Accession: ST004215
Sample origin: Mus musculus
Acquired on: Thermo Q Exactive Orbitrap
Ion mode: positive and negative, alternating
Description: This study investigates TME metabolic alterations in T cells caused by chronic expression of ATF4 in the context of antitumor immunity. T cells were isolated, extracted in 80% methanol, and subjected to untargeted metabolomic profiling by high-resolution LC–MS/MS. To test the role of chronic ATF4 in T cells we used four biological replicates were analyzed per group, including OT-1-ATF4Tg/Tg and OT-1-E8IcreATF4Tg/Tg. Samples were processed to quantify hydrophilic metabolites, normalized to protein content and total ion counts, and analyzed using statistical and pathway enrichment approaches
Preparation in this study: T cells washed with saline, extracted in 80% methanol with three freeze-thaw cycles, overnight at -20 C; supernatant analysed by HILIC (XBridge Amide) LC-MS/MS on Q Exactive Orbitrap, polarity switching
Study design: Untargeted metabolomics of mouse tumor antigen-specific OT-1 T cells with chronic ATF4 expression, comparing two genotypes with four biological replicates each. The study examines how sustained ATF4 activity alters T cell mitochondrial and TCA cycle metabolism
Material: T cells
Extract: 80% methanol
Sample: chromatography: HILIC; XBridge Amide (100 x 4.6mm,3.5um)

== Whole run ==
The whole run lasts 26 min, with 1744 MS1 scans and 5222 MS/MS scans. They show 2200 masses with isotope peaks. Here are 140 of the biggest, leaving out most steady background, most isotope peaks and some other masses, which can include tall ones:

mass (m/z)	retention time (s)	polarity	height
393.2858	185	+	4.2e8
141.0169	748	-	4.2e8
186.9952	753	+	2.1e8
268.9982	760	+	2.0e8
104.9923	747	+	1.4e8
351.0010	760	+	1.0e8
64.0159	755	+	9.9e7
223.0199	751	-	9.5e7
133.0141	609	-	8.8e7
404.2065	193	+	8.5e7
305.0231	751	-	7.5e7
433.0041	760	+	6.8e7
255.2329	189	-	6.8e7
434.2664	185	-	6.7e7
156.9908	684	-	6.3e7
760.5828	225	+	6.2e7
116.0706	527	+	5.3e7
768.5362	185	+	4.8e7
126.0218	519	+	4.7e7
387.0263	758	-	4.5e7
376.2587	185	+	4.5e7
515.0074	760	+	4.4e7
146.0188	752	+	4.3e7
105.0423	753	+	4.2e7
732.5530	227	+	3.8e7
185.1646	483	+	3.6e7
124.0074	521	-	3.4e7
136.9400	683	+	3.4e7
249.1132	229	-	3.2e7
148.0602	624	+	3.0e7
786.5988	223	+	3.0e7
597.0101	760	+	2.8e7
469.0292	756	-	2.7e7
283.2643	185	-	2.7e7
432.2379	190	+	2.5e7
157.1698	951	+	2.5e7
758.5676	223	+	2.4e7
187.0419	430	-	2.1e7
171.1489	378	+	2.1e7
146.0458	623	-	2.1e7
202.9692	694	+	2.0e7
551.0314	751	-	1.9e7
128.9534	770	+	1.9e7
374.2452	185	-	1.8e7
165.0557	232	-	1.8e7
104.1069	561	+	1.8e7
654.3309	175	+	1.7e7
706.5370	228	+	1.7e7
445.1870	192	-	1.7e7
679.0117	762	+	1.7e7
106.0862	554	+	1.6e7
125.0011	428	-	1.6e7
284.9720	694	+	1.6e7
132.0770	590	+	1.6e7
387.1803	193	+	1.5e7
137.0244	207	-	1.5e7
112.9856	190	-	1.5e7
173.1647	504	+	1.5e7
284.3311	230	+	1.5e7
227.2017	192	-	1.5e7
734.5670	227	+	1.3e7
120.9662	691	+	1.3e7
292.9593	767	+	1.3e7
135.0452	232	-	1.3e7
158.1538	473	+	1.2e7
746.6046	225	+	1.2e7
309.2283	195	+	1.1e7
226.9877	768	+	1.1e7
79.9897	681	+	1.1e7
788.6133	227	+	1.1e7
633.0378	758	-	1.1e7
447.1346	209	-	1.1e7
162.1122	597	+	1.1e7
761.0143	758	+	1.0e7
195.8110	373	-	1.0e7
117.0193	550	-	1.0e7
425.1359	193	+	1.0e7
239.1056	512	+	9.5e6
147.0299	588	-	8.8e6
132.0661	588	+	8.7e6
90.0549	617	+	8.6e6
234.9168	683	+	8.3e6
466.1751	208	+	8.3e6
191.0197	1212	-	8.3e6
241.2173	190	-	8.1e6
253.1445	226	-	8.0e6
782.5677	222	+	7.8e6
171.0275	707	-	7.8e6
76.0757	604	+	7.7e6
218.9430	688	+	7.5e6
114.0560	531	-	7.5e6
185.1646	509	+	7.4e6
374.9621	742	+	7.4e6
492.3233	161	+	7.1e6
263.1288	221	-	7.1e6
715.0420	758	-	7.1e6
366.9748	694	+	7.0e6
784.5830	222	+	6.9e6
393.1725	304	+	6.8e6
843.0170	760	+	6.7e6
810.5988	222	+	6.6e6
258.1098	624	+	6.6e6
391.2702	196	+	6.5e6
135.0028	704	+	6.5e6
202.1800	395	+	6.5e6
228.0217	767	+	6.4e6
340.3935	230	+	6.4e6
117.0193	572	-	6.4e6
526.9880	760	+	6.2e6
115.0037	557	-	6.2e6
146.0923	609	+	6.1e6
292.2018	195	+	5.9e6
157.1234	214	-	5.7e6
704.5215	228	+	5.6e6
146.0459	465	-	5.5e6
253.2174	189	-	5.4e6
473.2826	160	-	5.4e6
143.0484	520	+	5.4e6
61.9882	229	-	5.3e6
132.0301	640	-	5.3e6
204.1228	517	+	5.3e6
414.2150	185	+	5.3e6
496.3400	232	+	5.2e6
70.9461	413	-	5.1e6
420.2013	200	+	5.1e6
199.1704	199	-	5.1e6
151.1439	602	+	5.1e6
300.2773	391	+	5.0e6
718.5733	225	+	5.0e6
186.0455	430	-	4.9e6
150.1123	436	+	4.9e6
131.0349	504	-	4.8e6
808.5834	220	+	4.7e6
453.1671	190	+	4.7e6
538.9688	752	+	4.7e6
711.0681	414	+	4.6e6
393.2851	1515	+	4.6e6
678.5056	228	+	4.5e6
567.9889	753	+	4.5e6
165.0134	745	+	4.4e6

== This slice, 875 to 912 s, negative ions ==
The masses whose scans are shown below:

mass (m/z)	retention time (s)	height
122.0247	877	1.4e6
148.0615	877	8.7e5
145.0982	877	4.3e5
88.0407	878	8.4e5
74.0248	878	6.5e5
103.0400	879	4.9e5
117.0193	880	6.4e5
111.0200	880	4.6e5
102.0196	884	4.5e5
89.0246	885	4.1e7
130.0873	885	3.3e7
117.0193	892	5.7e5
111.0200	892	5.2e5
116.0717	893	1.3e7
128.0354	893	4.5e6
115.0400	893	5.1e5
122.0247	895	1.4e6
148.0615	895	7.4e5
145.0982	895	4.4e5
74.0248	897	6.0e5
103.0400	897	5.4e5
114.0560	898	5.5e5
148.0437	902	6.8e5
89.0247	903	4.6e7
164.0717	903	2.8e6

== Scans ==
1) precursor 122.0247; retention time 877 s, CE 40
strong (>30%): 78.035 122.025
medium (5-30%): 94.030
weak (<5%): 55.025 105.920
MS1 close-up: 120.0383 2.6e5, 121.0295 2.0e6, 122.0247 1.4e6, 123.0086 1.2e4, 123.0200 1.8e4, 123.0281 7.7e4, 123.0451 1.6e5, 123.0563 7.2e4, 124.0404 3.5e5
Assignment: Likely formula C6H5NO2 ([M-H]-, ion C6H4NO2-). Confidence 0.98.

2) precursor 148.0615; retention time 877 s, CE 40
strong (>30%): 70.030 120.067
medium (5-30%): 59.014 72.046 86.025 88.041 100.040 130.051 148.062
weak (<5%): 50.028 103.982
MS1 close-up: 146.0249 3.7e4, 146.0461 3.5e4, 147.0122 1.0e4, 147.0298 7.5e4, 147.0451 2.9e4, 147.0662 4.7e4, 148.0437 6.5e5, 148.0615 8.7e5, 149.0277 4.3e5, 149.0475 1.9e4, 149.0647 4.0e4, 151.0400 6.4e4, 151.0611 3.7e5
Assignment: The ion is C5H10NO4-. Confidence 1.00.

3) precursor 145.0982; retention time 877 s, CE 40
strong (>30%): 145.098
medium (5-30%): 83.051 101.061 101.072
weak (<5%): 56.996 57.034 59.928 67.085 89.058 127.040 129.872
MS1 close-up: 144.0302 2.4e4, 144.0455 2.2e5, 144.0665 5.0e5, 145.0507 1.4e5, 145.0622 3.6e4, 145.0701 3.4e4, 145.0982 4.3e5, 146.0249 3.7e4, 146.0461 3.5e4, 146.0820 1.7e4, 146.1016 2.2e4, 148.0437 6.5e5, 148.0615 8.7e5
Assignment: Likely formula C6H14N2O2 ([M-H]-, ion C6H13N2O2-). Confidence 0.94.

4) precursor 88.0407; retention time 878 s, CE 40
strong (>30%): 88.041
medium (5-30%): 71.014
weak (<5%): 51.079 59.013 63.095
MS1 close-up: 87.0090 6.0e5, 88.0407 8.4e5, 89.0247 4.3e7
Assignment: The ion is C3H6NO2-. Confidence 0.94.

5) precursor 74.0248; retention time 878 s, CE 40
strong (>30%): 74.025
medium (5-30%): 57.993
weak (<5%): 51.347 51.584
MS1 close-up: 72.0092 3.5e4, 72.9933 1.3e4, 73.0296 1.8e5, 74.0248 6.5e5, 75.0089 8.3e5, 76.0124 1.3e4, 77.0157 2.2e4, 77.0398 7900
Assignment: Tentatively Acetohydroxamic acid, CC(=O)NO (C2H5NO2, [M-H]-). Confidence 0.69. Class: Carboxylic acids and derivatives. A better scan would help confirm this.
Candidates for C2H5NO2 [M-H]-, with the chance of each:
  69% Acetohydroxamic acid, CC(=O)NO
  3% Glycine, NCC(=O)O
  28% other

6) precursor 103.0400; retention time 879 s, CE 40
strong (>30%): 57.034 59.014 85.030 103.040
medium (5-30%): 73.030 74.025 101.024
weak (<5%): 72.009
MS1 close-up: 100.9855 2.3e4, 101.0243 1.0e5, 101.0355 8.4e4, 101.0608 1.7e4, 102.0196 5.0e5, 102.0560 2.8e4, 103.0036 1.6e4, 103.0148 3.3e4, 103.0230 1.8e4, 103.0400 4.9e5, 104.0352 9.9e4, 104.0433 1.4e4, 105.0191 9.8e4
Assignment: The ion is C4H7O3-. Confidence 1.00.

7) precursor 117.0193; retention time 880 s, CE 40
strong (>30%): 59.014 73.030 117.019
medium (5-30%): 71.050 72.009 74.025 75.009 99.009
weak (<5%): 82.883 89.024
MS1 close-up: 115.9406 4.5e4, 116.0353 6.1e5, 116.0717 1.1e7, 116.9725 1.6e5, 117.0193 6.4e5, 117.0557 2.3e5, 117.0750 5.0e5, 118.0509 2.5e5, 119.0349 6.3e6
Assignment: Tentatively Succinic acid, O=C(O)CCC(=O)O (C4H6O4, [M-H]-). Confidence 0.56. The spectrum may be mixed.
Candidates for C4H6O4 [M-H]-, with the chance of each:
  56% Succinic acid, O=C(O)CCC(=O)O
  44% other

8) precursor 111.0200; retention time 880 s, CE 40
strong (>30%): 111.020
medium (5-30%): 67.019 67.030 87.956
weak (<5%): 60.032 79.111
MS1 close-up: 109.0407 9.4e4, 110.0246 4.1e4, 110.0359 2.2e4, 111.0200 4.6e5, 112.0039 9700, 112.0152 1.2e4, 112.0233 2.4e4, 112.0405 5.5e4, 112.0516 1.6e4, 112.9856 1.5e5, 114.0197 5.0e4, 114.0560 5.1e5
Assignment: The ion is C4H3N2O2-.

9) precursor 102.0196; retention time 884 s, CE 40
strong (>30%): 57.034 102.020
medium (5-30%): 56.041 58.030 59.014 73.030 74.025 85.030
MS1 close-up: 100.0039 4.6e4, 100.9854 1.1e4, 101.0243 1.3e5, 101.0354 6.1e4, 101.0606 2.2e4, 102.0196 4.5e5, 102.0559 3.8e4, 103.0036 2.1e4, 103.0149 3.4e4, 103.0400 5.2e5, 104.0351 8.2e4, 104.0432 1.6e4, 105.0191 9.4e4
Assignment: The ion is C3H4NO3-. Confidence 1.00. Class: Carboxylic acids and derivatives.

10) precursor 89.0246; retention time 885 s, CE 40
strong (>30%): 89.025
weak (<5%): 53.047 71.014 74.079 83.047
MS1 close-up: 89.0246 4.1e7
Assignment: Tentative composition C3H5O3-.

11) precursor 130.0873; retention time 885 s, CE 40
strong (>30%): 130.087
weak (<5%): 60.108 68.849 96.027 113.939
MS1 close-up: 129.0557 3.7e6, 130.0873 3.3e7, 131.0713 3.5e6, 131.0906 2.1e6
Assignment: The ion is C6H12NO2-. A better scan would help confirm this.

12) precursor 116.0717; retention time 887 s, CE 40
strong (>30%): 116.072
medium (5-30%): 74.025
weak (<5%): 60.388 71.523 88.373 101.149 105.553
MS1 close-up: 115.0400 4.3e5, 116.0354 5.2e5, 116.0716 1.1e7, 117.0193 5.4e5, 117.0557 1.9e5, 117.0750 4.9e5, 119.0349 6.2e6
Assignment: The ion is C5H10NO2-. A better scan would help confirm this.

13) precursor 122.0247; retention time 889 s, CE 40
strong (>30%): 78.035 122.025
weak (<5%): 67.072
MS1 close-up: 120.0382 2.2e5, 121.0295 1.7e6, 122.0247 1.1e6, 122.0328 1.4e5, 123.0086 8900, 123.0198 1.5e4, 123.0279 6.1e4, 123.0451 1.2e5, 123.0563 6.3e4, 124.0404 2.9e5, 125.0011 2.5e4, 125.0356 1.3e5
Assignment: Likely formula C6H5NO2 ([M-H]-, ion C6H4NO2-). A better scan would help confirm this. Confidence 0.92.
Candidates for C6H5NO2 [M-H]-, with the chance of each:
  32% nicotinic acid, O=C(O)c1cccnc1
  9% Isonicotinic acid, O=C(O)c1ccncc1
  59% other

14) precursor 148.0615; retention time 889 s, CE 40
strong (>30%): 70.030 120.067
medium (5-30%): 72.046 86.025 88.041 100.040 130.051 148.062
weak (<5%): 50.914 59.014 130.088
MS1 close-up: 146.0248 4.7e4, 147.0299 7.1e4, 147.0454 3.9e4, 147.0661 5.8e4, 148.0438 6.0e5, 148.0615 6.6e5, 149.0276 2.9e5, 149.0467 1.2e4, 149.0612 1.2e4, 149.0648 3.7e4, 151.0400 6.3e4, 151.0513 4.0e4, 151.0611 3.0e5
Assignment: The ion is C5H10NO4-. Confidence 1.00.

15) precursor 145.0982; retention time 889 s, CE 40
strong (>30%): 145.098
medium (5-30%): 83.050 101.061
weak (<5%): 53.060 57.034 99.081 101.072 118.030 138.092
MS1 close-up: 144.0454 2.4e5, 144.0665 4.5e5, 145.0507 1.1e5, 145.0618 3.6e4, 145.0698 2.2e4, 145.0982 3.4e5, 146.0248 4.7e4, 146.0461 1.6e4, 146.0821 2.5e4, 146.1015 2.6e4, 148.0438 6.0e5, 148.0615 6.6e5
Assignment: Likely formula C6H14N2O2 ([M-H]-, ion C6H13N2O2-). Confidence 0.83.

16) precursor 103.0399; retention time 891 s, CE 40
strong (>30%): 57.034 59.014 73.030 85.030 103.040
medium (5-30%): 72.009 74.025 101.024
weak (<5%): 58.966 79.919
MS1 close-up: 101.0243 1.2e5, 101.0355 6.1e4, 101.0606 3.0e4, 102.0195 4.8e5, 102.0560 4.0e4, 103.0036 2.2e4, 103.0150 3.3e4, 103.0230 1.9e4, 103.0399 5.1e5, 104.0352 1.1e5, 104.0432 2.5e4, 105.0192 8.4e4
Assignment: The ion is C4H7O3-. Confidence 1.00.

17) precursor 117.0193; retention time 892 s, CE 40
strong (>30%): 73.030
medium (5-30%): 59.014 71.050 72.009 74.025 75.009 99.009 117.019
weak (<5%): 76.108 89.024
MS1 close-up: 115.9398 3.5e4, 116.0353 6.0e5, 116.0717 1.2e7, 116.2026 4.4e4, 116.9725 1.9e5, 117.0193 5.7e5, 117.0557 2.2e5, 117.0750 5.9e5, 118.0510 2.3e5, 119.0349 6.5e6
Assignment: The ion is C4H5O4-. Confidence 1.00.

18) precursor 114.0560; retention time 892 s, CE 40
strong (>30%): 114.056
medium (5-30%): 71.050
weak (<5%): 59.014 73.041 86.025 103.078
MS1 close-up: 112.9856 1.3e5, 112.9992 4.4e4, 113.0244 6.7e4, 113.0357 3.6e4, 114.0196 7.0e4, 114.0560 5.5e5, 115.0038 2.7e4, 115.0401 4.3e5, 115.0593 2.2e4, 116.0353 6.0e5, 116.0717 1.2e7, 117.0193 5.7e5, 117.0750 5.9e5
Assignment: Likely formula C5H9NO2 ([M-H]-, ion C5H8NO2-). Confidence 0.87.
Candidates for C5H9NO2 [M-H]-, with the chance of each:
  5% Proline, O=C(O)C1CCCN1
  3% 3-methyl-2-oxobutanamide, CC(C)C(=O)C(N)=O
  3% CC1(C)C(=O)NC1O (in silico)
  89% other

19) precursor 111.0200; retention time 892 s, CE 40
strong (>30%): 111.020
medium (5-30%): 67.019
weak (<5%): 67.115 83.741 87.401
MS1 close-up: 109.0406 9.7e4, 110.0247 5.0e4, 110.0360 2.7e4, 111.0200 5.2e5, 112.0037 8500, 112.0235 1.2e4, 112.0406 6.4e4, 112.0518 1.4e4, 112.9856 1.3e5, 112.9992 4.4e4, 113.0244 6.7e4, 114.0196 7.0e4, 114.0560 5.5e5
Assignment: The ion is C4H3N2O2-. A better scan would help confirm this.

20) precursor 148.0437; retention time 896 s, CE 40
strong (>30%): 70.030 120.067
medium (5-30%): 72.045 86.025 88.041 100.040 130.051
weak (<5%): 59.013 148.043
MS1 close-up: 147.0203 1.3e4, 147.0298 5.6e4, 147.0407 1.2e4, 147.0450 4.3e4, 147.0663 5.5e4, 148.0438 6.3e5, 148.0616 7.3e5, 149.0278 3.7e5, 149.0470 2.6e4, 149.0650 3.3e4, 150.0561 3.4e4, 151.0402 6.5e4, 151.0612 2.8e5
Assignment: The ion is C5H10NO2S-. Confidence 0.94. Class: Carboxylic acids and derivatives. The spectrum may be mixed.

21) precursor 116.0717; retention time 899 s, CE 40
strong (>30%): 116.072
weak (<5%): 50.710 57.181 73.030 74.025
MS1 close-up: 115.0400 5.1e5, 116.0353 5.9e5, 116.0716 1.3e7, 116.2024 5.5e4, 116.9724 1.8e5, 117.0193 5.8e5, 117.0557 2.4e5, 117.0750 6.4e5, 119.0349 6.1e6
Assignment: The ion is C5H10NO2-. Confidence 1.00. Class: Carboxylic acids and derivatives.

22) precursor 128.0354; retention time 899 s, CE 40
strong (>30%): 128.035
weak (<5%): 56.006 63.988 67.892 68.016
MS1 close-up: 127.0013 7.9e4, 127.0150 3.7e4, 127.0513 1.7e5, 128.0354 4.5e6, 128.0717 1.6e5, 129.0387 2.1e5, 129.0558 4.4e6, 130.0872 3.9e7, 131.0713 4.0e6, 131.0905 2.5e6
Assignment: The ion is C5H6NO3-. A better scan would help confirm this.

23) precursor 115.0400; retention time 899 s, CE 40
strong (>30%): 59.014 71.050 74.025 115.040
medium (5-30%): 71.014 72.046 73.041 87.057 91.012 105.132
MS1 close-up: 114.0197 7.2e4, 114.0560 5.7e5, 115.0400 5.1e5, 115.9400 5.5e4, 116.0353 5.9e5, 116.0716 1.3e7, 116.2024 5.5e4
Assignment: The ion is C5H7O3-.

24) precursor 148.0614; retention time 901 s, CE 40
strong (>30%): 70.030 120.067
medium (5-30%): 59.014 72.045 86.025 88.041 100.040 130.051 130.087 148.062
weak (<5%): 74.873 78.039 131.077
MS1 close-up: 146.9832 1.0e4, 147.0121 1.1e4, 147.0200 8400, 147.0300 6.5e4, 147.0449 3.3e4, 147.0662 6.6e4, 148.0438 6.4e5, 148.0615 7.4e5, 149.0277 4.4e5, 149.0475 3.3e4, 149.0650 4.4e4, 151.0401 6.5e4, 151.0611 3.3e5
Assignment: The ion is C5H10NO4-. Confidence 1.00.

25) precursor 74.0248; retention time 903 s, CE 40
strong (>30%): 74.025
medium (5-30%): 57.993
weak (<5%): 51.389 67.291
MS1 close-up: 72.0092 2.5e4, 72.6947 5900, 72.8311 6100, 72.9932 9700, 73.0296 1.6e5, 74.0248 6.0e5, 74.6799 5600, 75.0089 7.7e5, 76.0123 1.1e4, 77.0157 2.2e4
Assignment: Tentatively Acetohydroxamic acid, CC(=O)NO (C2H5NO2, [M-H]-). Confidence 0.57. Class: Carboxylic acids and derivatives. A better scan would help confirm this.
Candidates for C2H5NO2 [M-H]-, with the chance of each:
  57% Acetohydroxamic acid, CC(=O)NO
  3% Glycine, NCC(=O)O
  40% other

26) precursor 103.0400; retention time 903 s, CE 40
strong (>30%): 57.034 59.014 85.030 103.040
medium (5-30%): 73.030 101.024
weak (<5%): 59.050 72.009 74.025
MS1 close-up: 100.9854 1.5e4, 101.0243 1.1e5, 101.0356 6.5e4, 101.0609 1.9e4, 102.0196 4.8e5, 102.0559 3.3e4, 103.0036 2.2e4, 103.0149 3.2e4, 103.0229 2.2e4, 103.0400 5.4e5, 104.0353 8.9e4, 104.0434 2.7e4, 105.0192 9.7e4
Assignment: The ion is C4H7O3-. Confidence 1.00.

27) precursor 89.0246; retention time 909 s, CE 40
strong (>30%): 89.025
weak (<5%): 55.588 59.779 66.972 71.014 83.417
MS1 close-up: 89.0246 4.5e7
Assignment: The ion is C3H5O3-. A better scan would help confirm this.

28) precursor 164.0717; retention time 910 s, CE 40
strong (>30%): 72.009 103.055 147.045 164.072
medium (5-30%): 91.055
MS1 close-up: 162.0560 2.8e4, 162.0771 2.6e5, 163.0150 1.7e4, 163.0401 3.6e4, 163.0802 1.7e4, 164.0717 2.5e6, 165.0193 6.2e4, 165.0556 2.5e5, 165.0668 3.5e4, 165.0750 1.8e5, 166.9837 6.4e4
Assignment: Likely Phenylalanine, NC(Cc1ccccc1)C(=O)O (C9H11NO2, [M-H]-). Confidence 0.74. Class: Carboxylic acids and derivatives.
Candidates for C9H11NO2 [M-H]-, with the chance of each:
  74% Phenylalanine, NC(Cc1ccccc1)C(=O)O
  26% other

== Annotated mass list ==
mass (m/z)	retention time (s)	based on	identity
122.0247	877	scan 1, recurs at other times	probably C6H5NO2 [M-H]- (perhaps background, or a peak's tail)
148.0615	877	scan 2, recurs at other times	C5H10NO4- (perhaps background, or a peak's tail)
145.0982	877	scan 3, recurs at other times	probably C6H14N2O2 [M-H]- (perhaps background, or a peak's tail)
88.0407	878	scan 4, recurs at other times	C3H6NO2- (perhaps background, or a peak's tail)
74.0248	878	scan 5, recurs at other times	tentatively Acetohydroxamic acid, C2H5NO2 [M-H]- (perhaps background, or a peak's tail)
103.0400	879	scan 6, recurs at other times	C4H7O3- (perhaps background, or a peak's tail)
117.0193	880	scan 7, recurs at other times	tentatively Succinic acid, C4H6O4 [M-H]- (the spectrum may be mixed) (perhaps background, or a peak's tail)
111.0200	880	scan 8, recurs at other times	probably C4H3N2O2- (perhaps background, or a peak's tail)
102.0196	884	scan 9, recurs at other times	C3H4NO3- (perhaps background, or a peak's tail)
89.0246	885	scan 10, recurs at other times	tentatively C3H5O3- (perhaps background, or a peak's tail)
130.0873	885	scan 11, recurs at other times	probably C6H12NO2- (perhaps background, or a peak's tail)
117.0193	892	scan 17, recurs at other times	C4H5O4- (perhaps background, or a peak's tail)
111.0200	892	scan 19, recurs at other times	probably C4H3N2O2- (perhaps background, or a peak's tail)
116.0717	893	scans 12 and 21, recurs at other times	probably C5H10NO2- (perhaps background, or a peak's tail)
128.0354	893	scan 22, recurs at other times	probably C5H6NO3- (perhaps background, or a peak's tail)
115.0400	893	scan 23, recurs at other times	probably C5H7O3- (perhaps background, or a peak's tail)
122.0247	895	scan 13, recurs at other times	probably C6H5NO2 [M-H]- (perhaps background, or a peak's tail)
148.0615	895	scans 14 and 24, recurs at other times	C5H10NO4- (perhaps background, or a peak's tail)
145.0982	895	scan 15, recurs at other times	probably C6H14N2O2 [M-H]- (perhaps background, or a peak's tail)
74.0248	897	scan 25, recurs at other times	tentatively Acetohydroxamic acid, C2H5NO2 [M-H]- (perhaps background, or a peak's tail)
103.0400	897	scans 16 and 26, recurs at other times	C4H7O3- (perhaps background, or a peak's tail)
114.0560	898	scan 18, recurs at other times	probably C5H9NO2 [M-H]- (perhaps background, or a peak's tail)
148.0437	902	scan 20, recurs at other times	C5H10NO2S- (the spectrum may be mixed) (perhaps background, or a peak's tail)
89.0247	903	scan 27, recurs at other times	probably C3H5O3- (perhaps background, or a peak's tail)
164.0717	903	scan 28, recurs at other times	likely Phenylalanine, C9H11NO2 [M-H]- (perhaps background, or a peak's tail)